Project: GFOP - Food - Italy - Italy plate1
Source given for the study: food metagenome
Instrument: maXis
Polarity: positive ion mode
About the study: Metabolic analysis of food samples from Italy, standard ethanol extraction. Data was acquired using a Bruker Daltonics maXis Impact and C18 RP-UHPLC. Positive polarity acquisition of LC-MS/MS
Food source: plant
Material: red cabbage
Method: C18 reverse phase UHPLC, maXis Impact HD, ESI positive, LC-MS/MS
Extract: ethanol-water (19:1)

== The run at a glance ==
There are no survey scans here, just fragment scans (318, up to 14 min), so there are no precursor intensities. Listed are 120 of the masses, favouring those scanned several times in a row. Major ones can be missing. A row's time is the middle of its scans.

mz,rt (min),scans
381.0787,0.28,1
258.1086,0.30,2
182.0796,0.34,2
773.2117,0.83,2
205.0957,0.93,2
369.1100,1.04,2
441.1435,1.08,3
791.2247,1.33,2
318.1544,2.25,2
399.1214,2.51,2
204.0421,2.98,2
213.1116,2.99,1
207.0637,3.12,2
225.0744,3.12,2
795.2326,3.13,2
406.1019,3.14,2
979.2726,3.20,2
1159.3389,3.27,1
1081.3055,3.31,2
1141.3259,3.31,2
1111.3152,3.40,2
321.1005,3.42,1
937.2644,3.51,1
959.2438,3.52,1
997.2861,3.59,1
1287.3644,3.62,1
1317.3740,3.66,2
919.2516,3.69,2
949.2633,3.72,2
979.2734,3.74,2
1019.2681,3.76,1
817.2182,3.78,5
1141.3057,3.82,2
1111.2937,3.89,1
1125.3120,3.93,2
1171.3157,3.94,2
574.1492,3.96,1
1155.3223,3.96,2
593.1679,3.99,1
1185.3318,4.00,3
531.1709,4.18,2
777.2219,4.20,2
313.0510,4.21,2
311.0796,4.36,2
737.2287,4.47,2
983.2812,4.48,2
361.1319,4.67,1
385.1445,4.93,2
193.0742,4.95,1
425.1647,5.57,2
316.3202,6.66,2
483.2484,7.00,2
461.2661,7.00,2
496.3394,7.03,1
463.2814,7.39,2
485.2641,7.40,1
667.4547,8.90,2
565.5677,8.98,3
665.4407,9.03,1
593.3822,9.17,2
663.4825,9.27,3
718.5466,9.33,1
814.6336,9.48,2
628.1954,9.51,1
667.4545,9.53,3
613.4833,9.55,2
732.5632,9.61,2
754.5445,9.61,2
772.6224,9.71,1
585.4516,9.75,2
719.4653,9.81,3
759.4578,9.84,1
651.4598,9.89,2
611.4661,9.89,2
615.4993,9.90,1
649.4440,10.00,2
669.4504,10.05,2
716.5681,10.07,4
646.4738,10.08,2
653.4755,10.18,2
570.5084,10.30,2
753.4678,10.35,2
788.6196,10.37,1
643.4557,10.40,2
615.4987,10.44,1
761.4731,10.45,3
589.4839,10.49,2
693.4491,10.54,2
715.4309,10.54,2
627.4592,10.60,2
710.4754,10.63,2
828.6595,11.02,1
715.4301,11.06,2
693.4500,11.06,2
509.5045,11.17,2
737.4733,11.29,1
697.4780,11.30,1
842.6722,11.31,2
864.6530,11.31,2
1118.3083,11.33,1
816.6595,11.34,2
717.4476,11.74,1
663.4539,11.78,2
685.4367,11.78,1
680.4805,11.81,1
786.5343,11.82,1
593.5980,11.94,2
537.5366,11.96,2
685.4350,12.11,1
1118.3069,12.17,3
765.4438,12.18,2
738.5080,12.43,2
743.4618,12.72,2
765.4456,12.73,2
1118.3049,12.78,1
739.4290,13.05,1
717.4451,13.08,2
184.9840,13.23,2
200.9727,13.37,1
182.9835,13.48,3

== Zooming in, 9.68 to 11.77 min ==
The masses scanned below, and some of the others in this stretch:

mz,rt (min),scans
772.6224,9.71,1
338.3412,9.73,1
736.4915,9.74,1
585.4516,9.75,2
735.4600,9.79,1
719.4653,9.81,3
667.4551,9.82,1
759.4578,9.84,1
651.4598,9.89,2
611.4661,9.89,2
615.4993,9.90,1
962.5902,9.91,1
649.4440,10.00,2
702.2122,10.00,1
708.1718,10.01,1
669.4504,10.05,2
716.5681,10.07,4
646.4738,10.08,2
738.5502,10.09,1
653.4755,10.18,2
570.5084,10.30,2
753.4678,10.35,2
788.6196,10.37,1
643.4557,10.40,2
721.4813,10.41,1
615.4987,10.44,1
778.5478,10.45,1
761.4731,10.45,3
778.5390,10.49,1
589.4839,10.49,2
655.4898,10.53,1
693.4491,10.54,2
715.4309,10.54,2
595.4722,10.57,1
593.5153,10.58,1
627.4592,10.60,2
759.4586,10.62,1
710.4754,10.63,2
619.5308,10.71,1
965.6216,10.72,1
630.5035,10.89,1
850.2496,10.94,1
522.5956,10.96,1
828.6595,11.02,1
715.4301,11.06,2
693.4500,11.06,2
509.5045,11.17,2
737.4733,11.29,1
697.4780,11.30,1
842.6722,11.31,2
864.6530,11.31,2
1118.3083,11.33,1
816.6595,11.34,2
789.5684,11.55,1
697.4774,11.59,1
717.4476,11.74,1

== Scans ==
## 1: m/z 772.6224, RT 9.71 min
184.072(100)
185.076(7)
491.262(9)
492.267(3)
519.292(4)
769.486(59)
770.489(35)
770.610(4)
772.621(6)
ether phosphatidylcholine; PC O-36:2; C44H86NO7P; [M+H]+. Only the total of carbons and double bonds is known.
Peak formulas, by exact mass:
- m/z 184.072 C5H15NO4P+
- m/z 772.621 C44H87NO7P+ (precursor)

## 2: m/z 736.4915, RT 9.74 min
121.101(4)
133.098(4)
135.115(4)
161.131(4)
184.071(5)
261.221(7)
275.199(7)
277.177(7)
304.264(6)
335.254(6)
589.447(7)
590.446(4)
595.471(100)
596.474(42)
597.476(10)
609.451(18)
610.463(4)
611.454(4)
The ion is C41H71NO8P+. (p = 1.00). Likely class: Glycerophospholipids.
Peak formulas, by exact mass:
- m/z 133.098 C10H13+
- m/z 184.071 C5H15NO4P+
- m/z 261.221 C18H29O+
- m/z 275.199 C18H27O2+
- m/z 277.177 C17H25O3+
- m/z 304.264 C20H34NO+
- m/z 335.254 C21H35O3+
- m/z 595.471 C39H63O4+
- m/z 609.451 C39H61O5+

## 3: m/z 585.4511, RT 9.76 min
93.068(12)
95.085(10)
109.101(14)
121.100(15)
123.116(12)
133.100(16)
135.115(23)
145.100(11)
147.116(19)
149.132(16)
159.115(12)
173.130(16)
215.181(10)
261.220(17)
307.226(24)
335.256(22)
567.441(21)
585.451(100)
Ion formula probably C37H61O5+.
Peak formulas, by exact mass:
- m/z 93.068 C7H9+
- m/z 95.085 C7H11+
- m/z 109.101 C8H13+
- m/z 121.100 C9H13+
- m/z 123.116 C9H15+
- m/z 133.100 C10H13+
- m/z 135.115 C10H15+
- m/z 145.100 C11H13+
- m/z 147.116 C11H15+
- m/z 149.132 C11H17+
- m/z 159.115 C12H15+
- m/z 173.130 C13H17+
- m/z 261.220 C18H29O+
- m/z 307.226 C19H31O3+
- m/z 335.256 C21H35O3+
- m/z 567.441 C37H59O4+ loss of H2O
- m/z 585.451 C37H61O5+ (precursor)

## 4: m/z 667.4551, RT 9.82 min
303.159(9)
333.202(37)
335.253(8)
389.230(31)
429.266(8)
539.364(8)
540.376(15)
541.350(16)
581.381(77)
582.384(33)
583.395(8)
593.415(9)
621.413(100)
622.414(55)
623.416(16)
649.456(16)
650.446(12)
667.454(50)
Neutral losses: C2H6O to 621.413. Formula candidates: C34H68O10P+, score 0.15. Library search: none.

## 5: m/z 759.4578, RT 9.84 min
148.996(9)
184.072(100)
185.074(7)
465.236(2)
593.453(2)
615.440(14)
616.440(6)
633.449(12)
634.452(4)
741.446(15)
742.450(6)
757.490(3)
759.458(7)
Neutral losses: H2O to 741.446. Formula candidates: C42H67N2O8S+, score 0.12; C45H63N2O8+, score 0.10. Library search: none.

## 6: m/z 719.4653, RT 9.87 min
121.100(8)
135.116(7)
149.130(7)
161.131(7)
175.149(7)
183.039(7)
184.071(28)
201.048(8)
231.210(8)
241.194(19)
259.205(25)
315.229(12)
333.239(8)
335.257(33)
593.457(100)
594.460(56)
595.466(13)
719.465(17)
[M+H]+ of C41H67O8P; a weak lead is CCC=CCC=CCC=CCC=CCCCCC(=O)OC(COC(=O)CCCCCCCC=CCC=CCC=CCC)COP(=O)(O)OCC or something close to it. (p = 0.59).
Peak formulas, by exact mass:
- m/z 121.100 C9H13+
- m/z 135.116 C10H15+
- m/z 149.130 C11H17+
- m/z 161.131 C12H17+
- m/z 183.039 C5H12O5P+
- m/z 201.048 C5H14O6P+
- m/z 231.210 C17H27+
- m/z 241.194 C18H25+
- m/z 259.205 C18H27O+
- m/z 315.229 C21H31O2+
- m/z 333.239 C21H33O3+
- m/z 335.257 C21H35O3+
- m/z 719.465 C41H68O8P+ (precursor)

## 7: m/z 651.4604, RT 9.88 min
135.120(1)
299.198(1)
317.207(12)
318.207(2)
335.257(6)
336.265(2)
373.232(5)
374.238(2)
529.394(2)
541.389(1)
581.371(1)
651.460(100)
C39H64NaO6+; most likely C39H64O6 as [M+Na]+. No structure assigned. (p = 0.73).
Peak formulas, by exact mass:
- m/z 335.257 C21H35O3+
- m/z 541.389 C34H53O5+
- m/z 581.371 C34H54NaO6+ loss of C5H10
- m/z 651.460 C39H64NaO6+ (precursor)

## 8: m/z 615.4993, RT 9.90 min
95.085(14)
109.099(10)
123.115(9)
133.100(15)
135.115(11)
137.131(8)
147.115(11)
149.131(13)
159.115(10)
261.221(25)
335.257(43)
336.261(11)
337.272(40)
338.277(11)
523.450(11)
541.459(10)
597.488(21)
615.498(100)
C39H67O5+; most likely C39H66O5 as [M+H]+. No structure assigned. (p = 0.98). Likely class: Glycerolipids.
Peak formulas, by exact mass:
- m/z 95.085 C7H11+
- m/z 109.099 C8H13+
- m/z 123.115 C9H15+
- m/z 133.100 C10H13+
- m/z 135.115 C10H15+
- m/z 137.131 C10H17+
- m/z 147.115 C11H15+
- m/z 149.131 C11H17+
- m/z 159.115 C12H15+
- m/z 261.221 C18H29O+
- m/z 335.257 C21H35O3+
- m/z 337.272 C21H37O3+
- m/z 523.450 C36H59O2+ loss of C3H8O3
- m/z 541.459 C36H61O3+ loss of C3H6O2
- m/z 597.488 C39H65O4+ loss of H2O
- m/z 615.498 C39H67O5+ (precursor)

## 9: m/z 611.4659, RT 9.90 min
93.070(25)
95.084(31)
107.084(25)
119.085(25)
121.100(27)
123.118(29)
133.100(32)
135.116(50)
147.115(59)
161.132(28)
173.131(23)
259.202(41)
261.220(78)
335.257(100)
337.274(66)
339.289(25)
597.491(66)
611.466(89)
Ion formula probably C39H63O5+.
Peak formulas, by exact mass:
- m/z 93.070 C7H9+
- m/z 95.084 C7H11+
- m/z 107.084 C8H11+
- m/z 119.085 C9H11+
- m/z 121.100 C9H13+
- m/z 133.100 C10H13+
- m/z 135.116 C10H15+
- m/z 147.115 C11H15+
- m/z 161.132 C12H17+
- m/z 173.131 C13H17+
- m/z 259.202 C18H27O+
- m/z 261.220 C18H29O+
- m/z 335.257 C21H35O3+
- m/z 337.274 C21H37O3+
- m/z 339.289 C21H39O3+
- m/z 611.466 C39H63O5+ (precursor)

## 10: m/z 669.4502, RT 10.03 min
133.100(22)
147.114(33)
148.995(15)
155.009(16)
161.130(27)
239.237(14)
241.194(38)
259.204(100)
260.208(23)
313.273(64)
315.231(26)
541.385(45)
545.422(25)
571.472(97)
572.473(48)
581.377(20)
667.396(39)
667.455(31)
C37H66O8P+; most likely C37H65O8P as [M+H]+. No structure assigned. (p = 0.95). Likely class: Glycerophospholipids.
Peak formulas, by exact mass:
- m/z 133.100 C10H13+
- m/z 147.114 C11H15+
- m/z 155.009 C3H8O5P+
- m/z 161.130 C12H17+
- m/z 239.237 C16H31O+
- m/z 241.194 C18H25+
- m/z 259.204 C18H27O+
- m/z 313.273 C19H37O3+
- m/z 315.231 C21H31O2+
- m/z 545.422 C31H62O5P+
- m/z 571.472 C37H63O4+ loss of H3PO4

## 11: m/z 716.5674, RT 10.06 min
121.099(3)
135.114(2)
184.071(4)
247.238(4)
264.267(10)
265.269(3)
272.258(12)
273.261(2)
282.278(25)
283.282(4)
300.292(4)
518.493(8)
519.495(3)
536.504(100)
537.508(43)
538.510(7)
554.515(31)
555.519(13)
The ion is C40H78NO9+. (p = 0.99). Likely class: Sphingolipids.
Peak formulas, by exact mass:
- m/z 264.267 C18H34N+
- m/z 272.258 C16H34NO2+
- m/z 282.278 C18H36NO+
- m/z 518.493 C34H64NO2+
- m/z 536.504 C34H66NO3+
- m/z 554.515 C34H68NO4+

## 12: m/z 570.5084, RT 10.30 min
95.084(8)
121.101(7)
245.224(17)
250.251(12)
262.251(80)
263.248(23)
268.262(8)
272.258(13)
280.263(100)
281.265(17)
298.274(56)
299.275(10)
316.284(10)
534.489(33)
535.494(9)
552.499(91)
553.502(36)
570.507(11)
C34H68NO5+; most likely C34H67NO5 as [M+H]+. No structure assigned. (p = 0.99).
Peak formulas, by exact mass:
- m/z 95.084 C7H11+
- m/z 121.101 C9H13+
- m/z 245.224 C18H29+
- m/z 250.251 C17H32N+
- m/z 262.251 C18H32N+
- m/z 268.262 C17H34NO+
- m/z 272.258 C16H34NO2+
- m/z 280.263 C18H34NO+
- m/z 298.274 C18H36NO2+
- m/z 316.284 C18H38NO3+
- m/z 534.489 C34H64NO3+ loss of 2 H2O
- m/z 552.499 C34H66NO4+ loss of H2O
- m/z 570.507 C34H68NO5+ (precursor)

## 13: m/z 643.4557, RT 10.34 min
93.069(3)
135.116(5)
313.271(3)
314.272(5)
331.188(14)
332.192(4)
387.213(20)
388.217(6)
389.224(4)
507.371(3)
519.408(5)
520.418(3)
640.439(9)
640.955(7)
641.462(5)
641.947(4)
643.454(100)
C37H64NaO7+; most likely C37H64O7 as [M+Na]+. No structure assigned. A better scan would help confirm this. (p = 0.74).
Peak formulas, by exact mass:
- m/z 93.069 C7H9+
- m/z 135.116 C10H15+
- m/z 313.271 C19H37O3+
- m/z 387.213 C21H32NaO5+
- m/z 507.371 C32H52NaO3+
- m/z 519.408 C34H56NaO2+
- m/z 643.454 C37H64NaO7+ (precursor)

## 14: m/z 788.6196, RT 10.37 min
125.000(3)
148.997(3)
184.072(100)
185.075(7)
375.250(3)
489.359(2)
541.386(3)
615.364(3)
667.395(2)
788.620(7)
Probably PC 36:1, C44H86NO8P, as [M+H]+. (p = 0.90)

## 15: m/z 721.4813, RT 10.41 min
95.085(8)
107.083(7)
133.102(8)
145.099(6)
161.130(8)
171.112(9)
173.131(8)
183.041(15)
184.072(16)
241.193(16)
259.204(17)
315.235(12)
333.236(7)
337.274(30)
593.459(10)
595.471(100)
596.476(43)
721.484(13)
C41H70O8P+; most likely C41H69O8P as [M+H]+. No structure assigned. (p = 0.83).
Candidates for C41H69O8P [M+H]+, with the chance of each:
- 53% CCC=CCC=CCC=CCC=CCCCCC(=O)OC(COC(=O)CCCCCCCC=CCC=CCCCCC)COP(=O)(O)OCC
- 3% CCC=CCC=CCC=CCCCCCCCCCC(=O)OC(COC(=O)CCCCCC=CCC=CCC=CCC)COP(=O)(O)OCC
- 44% other
Peak formulas, by exact mass:
- m/z 95.085 C7H11+
- m/z 107.083 C8H11+
- m/z 133.102 C10H13+
- m/z 145.099 C11H13+
- m/z 161.130 C12H17+
- m/z 173.131 C13H17+
- m/z 241.193 C18H25+
- m/z 259.204 C18H27O+
- m/z 333.236 C21H33O3+
- m/z 337.274 C21H37O3+
- m/z 593.459 C36H66O4P+

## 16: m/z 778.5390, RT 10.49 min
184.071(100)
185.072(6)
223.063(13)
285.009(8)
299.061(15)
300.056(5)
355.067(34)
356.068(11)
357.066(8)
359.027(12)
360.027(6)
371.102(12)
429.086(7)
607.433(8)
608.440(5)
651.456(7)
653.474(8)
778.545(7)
phosphatidylcholine; PC 36:6; C44H76NO8P; [M+H]+.
Peak formulas, by exact mass:
- m/z 184.071 C5H15NO4P+
- m/z 607.433 C32H64O8P+

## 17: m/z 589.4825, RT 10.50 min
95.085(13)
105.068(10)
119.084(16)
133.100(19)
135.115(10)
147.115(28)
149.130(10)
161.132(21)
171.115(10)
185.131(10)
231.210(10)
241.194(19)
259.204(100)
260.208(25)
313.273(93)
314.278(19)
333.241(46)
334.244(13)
C37H65O5+; most likely C37H64O5 as [M+H]+. No structure assigned. (p = 0.99). Likely class: Glycerolipids.
Peak formulas, by exact mass:
- m/z 95.085 C7H11+
- m/z 105.068 C8H9+
- m/z 119.084 C9H11+
- m/z 133.100 C10H13+
- m/z 135.115 C10H15+
- m/z 147.115 C11H15+
- m/z 149.130 C11H17+
- m/z 161.132 C12H17+
- m/z 171.115 C13H15+
- m/z 185.131 C14H17+
- m/z 231.210 C17H27+
- m/z 241.194 C18H25+
- m/z 259.204 C18H27O+
- m/z 313.273 C19H37O3+
- m/z 333.241 C21H33O3+

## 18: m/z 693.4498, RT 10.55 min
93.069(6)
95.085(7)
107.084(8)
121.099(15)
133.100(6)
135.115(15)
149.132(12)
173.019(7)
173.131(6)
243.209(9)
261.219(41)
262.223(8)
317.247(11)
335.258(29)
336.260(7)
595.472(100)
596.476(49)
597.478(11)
C39H66O8P+; most likely C39H65O8P as [M+H]+. No structure assigned. (p = 0.97). Likely class: Glycerophospholipids.
Peak formulas, by exact mass:
- m/z 93.069 C7H9+
- m/z 95.085 C7H11+
- m/z 107.084 C8H11+
- m/z 121.099 C9H13+
- m/z 133.100 C10H13+
- m/z 135.115 C10H15+
- m/z 149.132 C11H17+
- m/z 173.019 C3H10O6P+
- m/z 173.131 C13H17+
- m/z 243.209 C18H27+
- m/z 261.219 C18H29O+
- m/z 317.247 C21H33O2+
- m/z 335.258 C21H35O3+
- m/z 595.472 C39H63O4+ loss of H3PO4

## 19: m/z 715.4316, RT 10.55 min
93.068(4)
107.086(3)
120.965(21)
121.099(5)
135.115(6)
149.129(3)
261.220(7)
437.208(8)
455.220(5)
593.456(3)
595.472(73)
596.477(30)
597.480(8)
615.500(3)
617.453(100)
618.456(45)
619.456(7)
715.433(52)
Comes out with scan 18, and the two masses fit one molecule, C39H65O8P, as [M+H]+ there and [M+Na]+ here. So this ion is probably C39H65NaO8P+.
Peak formulas, by exact mass:
- m/z 135.115 C10H15+
- m/z 261.220 C18H29O+
- m/z 455.220 C23H36O7P+
- m/z 617.453 C39H62NaO4+ loss of H3PO4

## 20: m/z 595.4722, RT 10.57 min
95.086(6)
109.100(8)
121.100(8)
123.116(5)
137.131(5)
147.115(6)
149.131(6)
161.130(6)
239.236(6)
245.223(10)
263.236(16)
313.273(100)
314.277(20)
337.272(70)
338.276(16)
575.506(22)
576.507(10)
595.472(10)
Small ions: 95.086 C7H11+. Formula candidates: C39H63O4+, score 0.17. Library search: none.

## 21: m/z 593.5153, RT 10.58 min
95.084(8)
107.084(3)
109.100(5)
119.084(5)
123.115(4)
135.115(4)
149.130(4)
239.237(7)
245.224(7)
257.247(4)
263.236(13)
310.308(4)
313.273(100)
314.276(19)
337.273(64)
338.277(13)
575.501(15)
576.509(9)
C37H69O5+; most likely C37H68O5 as [M+H]+. No structure assigned. (p = 1.00). Likely class: Glycerolipids.
Peak formulas, by exact mass:
- m/z 95.084 C7H11+
- m/z 109.100 C8H13+
- m/z 119.084 C9H11+
- m/z 239.237 C16H31O+
- m/z 245.224 C18H29+
- m/z 263.236 C18H31O+
- m/z 313.273 C19H37O3+
- m/z 337.273 C21H37O3+
- m/z 575.501 C37H67O4+ loss of H2O

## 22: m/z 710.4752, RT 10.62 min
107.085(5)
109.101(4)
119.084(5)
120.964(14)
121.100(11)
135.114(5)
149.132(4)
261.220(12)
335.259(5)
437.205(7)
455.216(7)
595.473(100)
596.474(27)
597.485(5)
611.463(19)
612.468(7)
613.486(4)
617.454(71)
Ion formula probably C39H69NO8P+.

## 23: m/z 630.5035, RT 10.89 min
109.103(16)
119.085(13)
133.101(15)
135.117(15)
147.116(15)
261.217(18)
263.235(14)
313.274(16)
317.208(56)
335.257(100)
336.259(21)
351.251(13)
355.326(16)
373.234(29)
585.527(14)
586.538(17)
C39H68NO5+; most likely C39H64O5 as [M+NH4]+. No structure assigned. (p = 0.98). Likely class: Glycerolipids.
Peak formulas, by exact mass:
- m/z 119.085 C9H11+
- m/z 133.101 C10H13+
- m/z 135.117 C10H15+
- m/z 147.116 C11H15+
- m/z 261.217 C18H29O+
- m/z 263.235 C18H31O+
- m/z 317.208 C20H29O3+
- m/z 335.257 C21H35O3+
- m/z 351.251 C21H35O4+
- m/z 373.234 C23H33O4+

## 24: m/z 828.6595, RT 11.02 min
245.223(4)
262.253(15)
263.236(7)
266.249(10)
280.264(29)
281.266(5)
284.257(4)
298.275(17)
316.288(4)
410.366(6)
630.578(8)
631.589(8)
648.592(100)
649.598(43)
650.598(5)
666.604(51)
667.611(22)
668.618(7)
C47H90NO10+; most likely C47H89NO10 as [M+H]+. No structure assigned. (p = 0.91). Likely class: Sphingolipids.
Peak formulas, by exact mass:
- m/z 262.253 C18H32N+
- m/z 263.236 C18H31O+
- m/z 280.264 C18H34NO+
- m/z 284.257 C17H34NO2+
- m/z 630.578 C41H76NO3+
- m/z 631.589 C42H79O3+
- m/z 648.592 C41H78NO4+
- m/z 666.604 C41H80NO5+
- m/z 667.611 C42H83O5+

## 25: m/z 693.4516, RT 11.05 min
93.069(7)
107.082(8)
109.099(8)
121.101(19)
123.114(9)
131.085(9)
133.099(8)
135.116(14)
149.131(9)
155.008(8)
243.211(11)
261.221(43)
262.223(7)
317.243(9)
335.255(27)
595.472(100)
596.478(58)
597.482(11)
C39H66O8P+; most likely C39H65O8P as [M+H]+. No structure assigned. (p = 0.96). Likely class: Glycerophospholipids.
Peak formulas, by exact mass:
- m/z 93.069 C7H9+
- m/z 109.099 C8H13+
- m/z 121.101 C9H13+
- m/z 123.114 C9H15+
- m/z 131.085 C10H11+
- m/z 133.099 C10H13+
- m/z 135.116 C10H15+
- m/z 149.131 C11H17+
- m/z 155.008 C3H8O5P+
- m/z 243.211 C18H27+
- m/z 261.221 C18H29O+
- m/z 317.243 C21H33O2+
- m/z 335.255 C21H35O3+
- m/z 595.472 C39H63O4+ loss of H3PO4

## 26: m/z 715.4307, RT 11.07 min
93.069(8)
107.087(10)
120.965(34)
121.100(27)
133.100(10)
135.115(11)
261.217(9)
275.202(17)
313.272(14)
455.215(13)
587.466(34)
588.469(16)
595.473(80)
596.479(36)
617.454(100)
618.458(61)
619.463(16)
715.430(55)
Appears at about the same time as scan 25, and the two masses fit one molecule, C39H65O8P, as [M+H]+ there and [M+Na]+ here. So this ion is probably C39H65NaO8P+.
Peak formulas, by exact mass:
- m/z 93.069 C7H9+
- m/z 121.100 C9H13+
- m/z 133.100 C10H13+
- m/z 135.115 C10H15+
- m/z 313.272 C19H37O3+
- m/z 587.466 C37H63O5+
- m/z 617.454 C39H62NaO4+ loss of H3PO4
- m/z 715.430 C39H65NaO8P+ (precursor)

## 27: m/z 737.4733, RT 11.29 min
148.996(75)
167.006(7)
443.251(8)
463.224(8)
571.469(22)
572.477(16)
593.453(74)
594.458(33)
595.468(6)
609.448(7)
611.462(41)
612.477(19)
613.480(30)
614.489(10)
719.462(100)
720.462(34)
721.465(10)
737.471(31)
Neutral losses: H2O to 719.462. Formula candidates: C43H65N2O8+, score 0.17. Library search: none.

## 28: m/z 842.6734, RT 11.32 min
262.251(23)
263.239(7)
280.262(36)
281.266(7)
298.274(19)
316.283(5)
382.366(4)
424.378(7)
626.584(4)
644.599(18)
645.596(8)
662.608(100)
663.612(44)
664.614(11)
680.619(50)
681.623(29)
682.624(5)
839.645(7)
Neutral losses: C6H10O5 to 680.619, C6H12O6 to 662.608. No confident formula. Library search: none.

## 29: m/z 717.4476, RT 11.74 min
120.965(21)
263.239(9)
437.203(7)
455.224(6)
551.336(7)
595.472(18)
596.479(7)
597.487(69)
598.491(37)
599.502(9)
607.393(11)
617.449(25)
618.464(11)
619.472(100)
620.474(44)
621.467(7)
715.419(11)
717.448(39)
The ion is C39H67NaO8P+.

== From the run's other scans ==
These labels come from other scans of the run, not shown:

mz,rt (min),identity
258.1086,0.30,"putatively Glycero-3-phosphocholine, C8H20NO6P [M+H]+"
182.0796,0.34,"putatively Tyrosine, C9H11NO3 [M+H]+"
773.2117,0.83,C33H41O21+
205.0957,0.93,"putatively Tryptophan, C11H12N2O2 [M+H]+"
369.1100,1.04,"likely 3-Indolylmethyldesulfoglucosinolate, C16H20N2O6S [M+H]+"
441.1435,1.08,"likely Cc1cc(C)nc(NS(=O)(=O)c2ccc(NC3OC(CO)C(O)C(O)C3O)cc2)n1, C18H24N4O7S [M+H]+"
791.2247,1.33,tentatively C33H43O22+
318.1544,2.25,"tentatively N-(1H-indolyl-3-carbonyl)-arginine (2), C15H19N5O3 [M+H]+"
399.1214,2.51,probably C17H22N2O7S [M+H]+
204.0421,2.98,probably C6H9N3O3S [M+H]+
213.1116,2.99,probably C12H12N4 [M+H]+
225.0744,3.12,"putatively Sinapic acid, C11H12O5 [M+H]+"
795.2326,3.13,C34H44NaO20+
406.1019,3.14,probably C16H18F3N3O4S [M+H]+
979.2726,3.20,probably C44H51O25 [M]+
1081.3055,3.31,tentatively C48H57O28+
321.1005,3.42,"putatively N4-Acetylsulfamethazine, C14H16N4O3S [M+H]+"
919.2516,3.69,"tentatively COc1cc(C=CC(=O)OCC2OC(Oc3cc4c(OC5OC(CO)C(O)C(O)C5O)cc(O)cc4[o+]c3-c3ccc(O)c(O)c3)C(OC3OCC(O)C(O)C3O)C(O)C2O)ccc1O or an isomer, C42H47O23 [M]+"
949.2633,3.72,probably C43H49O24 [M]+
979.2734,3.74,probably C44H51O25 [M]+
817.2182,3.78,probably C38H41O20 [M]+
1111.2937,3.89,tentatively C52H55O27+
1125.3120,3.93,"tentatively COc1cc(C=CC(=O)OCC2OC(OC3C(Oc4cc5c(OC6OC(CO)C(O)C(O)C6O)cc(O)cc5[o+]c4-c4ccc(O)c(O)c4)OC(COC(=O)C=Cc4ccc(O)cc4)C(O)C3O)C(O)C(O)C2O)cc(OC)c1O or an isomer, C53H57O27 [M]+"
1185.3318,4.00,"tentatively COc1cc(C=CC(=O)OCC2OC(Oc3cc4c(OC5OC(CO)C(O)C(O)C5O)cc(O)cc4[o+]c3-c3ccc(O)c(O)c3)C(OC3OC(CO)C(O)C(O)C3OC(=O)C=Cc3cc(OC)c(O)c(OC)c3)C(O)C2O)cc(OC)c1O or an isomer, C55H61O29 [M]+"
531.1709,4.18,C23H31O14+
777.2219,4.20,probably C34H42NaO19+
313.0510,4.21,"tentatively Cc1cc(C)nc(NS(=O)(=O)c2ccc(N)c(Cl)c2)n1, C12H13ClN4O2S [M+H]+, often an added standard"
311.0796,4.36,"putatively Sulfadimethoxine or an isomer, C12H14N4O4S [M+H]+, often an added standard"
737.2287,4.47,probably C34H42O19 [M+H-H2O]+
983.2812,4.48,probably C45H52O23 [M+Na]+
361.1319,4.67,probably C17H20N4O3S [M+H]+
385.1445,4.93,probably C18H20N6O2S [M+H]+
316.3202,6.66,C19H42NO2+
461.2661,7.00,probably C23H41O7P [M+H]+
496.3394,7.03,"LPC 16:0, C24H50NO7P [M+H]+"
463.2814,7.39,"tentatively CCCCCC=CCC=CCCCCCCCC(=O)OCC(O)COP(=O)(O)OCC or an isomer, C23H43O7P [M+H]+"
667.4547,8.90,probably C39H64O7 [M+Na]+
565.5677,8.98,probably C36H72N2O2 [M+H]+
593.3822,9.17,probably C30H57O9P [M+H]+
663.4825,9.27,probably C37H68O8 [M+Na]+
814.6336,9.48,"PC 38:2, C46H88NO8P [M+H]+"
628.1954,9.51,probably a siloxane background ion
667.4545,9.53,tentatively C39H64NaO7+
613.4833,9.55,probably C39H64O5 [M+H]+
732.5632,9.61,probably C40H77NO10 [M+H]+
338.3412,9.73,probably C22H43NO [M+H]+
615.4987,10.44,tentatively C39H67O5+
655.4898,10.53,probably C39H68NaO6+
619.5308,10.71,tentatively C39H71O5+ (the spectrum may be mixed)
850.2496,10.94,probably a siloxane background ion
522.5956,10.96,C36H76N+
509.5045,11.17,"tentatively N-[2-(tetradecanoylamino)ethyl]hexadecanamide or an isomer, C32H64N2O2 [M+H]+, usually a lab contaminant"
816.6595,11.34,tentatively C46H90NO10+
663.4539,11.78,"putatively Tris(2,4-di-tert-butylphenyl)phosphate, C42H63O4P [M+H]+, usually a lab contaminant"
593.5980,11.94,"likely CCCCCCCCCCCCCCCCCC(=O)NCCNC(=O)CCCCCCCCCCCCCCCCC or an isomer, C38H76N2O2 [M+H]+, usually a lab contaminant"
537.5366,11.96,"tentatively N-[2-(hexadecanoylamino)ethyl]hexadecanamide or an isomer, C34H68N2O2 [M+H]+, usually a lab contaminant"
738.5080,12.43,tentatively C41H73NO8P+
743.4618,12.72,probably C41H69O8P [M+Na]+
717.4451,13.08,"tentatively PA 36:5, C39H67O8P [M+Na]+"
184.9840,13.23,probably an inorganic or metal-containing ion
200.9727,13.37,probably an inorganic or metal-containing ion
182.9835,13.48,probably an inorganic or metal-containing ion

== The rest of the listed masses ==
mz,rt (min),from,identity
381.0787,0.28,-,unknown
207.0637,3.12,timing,probably [M+H-H2O]+ of the molecule that gives 225.0744 (putatively Sinapic acid)
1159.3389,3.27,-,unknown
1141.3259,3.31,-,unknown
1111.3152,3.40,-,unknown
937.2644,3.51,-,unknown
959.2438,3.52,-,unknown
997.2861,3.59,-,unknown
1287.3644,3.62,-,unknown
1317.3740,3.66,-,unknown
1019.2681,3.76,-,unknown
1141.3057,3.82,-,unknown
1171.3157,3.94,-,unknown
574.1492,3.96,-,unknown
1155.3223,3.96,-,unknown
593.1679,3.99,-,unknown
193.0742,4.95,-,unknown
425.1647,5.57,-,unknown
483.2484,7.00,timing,probably [M+Na]+ of the molecule that gives 461.2661 (C23H41O7P)
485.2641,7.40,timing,probably [M+Na]+ of the molecule that gives 463.2814 (tentatively CCCCCC=CCC=CCCCCCCCC(=O)OCC(O)COP(=O)(O)OCC or an isomer)
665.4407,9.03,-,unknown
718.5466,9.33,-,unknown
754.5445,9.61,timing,probably [M+Na]+ of the molecule that gives 732.5632 (C40H77NO10)
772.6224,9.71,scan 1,"PC O-36:2, C44H86NO7P [M+H]+"
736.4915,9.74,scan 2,C41H71NO8P+
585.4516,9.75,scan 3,tentatively C37H61O5+
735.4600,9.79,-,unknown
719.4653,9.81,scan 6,"tentatively CCC=CCC=CCC=CCC=CCCCCC(=O)OC(COC(=O)CCCCCCCC=CCC=CCC=CCC)COP(=O)(O)OCC or an isomer, C41H67O8P [M+H]+"
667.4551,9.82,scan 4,unknown
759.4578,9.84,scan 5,unknown
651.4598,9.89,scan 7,probably C39H64O6 [M+Na]+
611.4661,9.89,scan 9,tentatively C39H63O5+
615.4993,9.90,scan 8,probably C39H66O5 [M+H]+
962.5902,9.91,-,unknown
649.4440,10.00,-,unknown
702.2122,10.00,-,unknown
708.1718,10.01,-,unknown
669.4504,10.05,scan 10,probably C37H65O8P [M+H]+
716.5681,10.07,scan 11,C40H78NO9+
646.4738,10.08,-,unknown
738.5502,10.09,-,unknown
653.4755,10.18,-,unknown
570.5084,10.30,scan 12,probably C34H67NO5 [M+H]+
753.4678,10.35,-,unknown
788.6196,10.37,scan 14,"likely PC 36:1, C44H86NO8P [M+H]+"
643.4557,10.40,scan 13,probably C37H64O7 [M+Na]+
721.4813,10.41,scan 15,probably C41H69O8P [M+H]+
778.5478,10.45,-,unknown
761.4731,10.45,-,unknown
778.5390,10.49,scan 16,"PC 36:6, C44H76NO8P [M+H]+"
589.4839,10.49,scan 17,probably C37H64O5 [M+H]+
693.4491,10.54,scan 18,probably C39H65O8P [M+H]+
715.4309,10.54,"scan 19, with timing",probably [M+Na]+ of the molecule that gives 693.4491 (C39H65O8P)
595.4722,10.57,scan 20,unknown
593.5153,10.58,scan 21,probably C37H68O5 [M+H]+
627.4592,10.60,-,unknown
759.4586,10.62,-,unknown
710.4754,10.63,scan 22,tentatively C39H69NO8P+
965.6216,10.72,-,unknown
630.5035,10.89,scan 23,probably C39H64O5 [M+NH4]+
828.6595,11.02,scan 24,probably C47H89NO10 [M+H]+
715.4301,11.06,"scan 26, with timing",probably [M+Na]+ of the molecule that gives 693.4500 (C39H65O8P)
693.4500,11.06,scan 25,probably C39H65O8P [M+H]+
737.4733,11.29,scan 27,unknown
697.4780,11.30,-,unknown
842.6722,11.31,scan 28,unknown
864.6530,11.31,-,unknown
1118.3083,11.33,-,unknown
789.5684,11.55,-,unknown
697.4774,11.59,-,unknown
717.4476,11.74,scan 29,probably C39H67NaO8P+
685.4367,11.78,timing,"probably [M+Na]+ of the molecule that gives 663.4539 (putatively Tris(2,4-di-tert-butylphenyl)phosphate), usually a lab contaminant"
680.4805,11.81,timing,"probably [M+NH4]+ of the molecule that gives 663.4539 (putatively Tris(2,4-di-tert-butylphenyl)phosphate), usually a lab contaminant"
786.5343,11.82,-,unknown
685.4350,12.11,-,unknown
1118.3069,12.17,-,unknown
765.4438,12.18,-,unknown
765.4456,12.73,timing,probably [M+2Na-H]+ of the molecule that gives 743.4618 (C41H69O8P)
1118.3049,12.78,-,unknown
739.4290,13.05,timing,probably [M+2Na-H]+ of the molecule that gives 717.4451 (tentatively PA 36:5)

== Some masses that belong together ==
- At 3.12 min, 2 masses probably come from one molecule, putatively Sinapic acid (C11H12O5): 225.0744 [M+H]+ and 207.0637 [M+H-H2O]+.
- At 7.00 min, 2 masses probably come from one molecule, C23H41O7P: 461.2661 [M+H]+ and 483.2484 [M+Na]+.
- At 7.39 min, 2 masses probably come from one molecule, tentatively CCCCCC=CCC=CCCCCCCCC(=O)OCC(O)COP(=O)(O)OCC or an isomer (C23H43O7P): 463.2814 [M+H]+ and 485.2641 [M+Na]+.
- At 9.61 min, 2 masses probably come from one molecule, C40H77NO10: 732.5632 [M+H]+ and 754.5445 [M+Na]+.
- At 10.54 min, 2 masses probably come from one molecule, C39H65O8P: 693.4491 [M+H]+ and 715.4309 [M+Na]+.
- At 11.06 min, 2 masses probably come from one molecule, C39H65O8P: 693.4500 [M+H]+ and 715.4301 [M+Na]+.
- At 11.78 min, 3 masses probably come from one molecule, putatively Tris(2,4-di-tert-butylphenyl)phosphate (C42H63O4P), usually a lab contaminant: 663.4539 [M+H]+, 685.4367 [M+Na]+ and 680.4805 [M+NH4]+.
- At 12.72 min, 2 masses probably come from one molecule, C41H69O8P: 743.4618 [M+Na]+ and 765.4456 [M+2Na-H]+.
- At 13.08 min, 2 masses probably come from one molecule, tentatively PA 36:5 (C39H67O8P): 717.4451 [M+Na]+ and 739.4290 [M+2Na-H]+.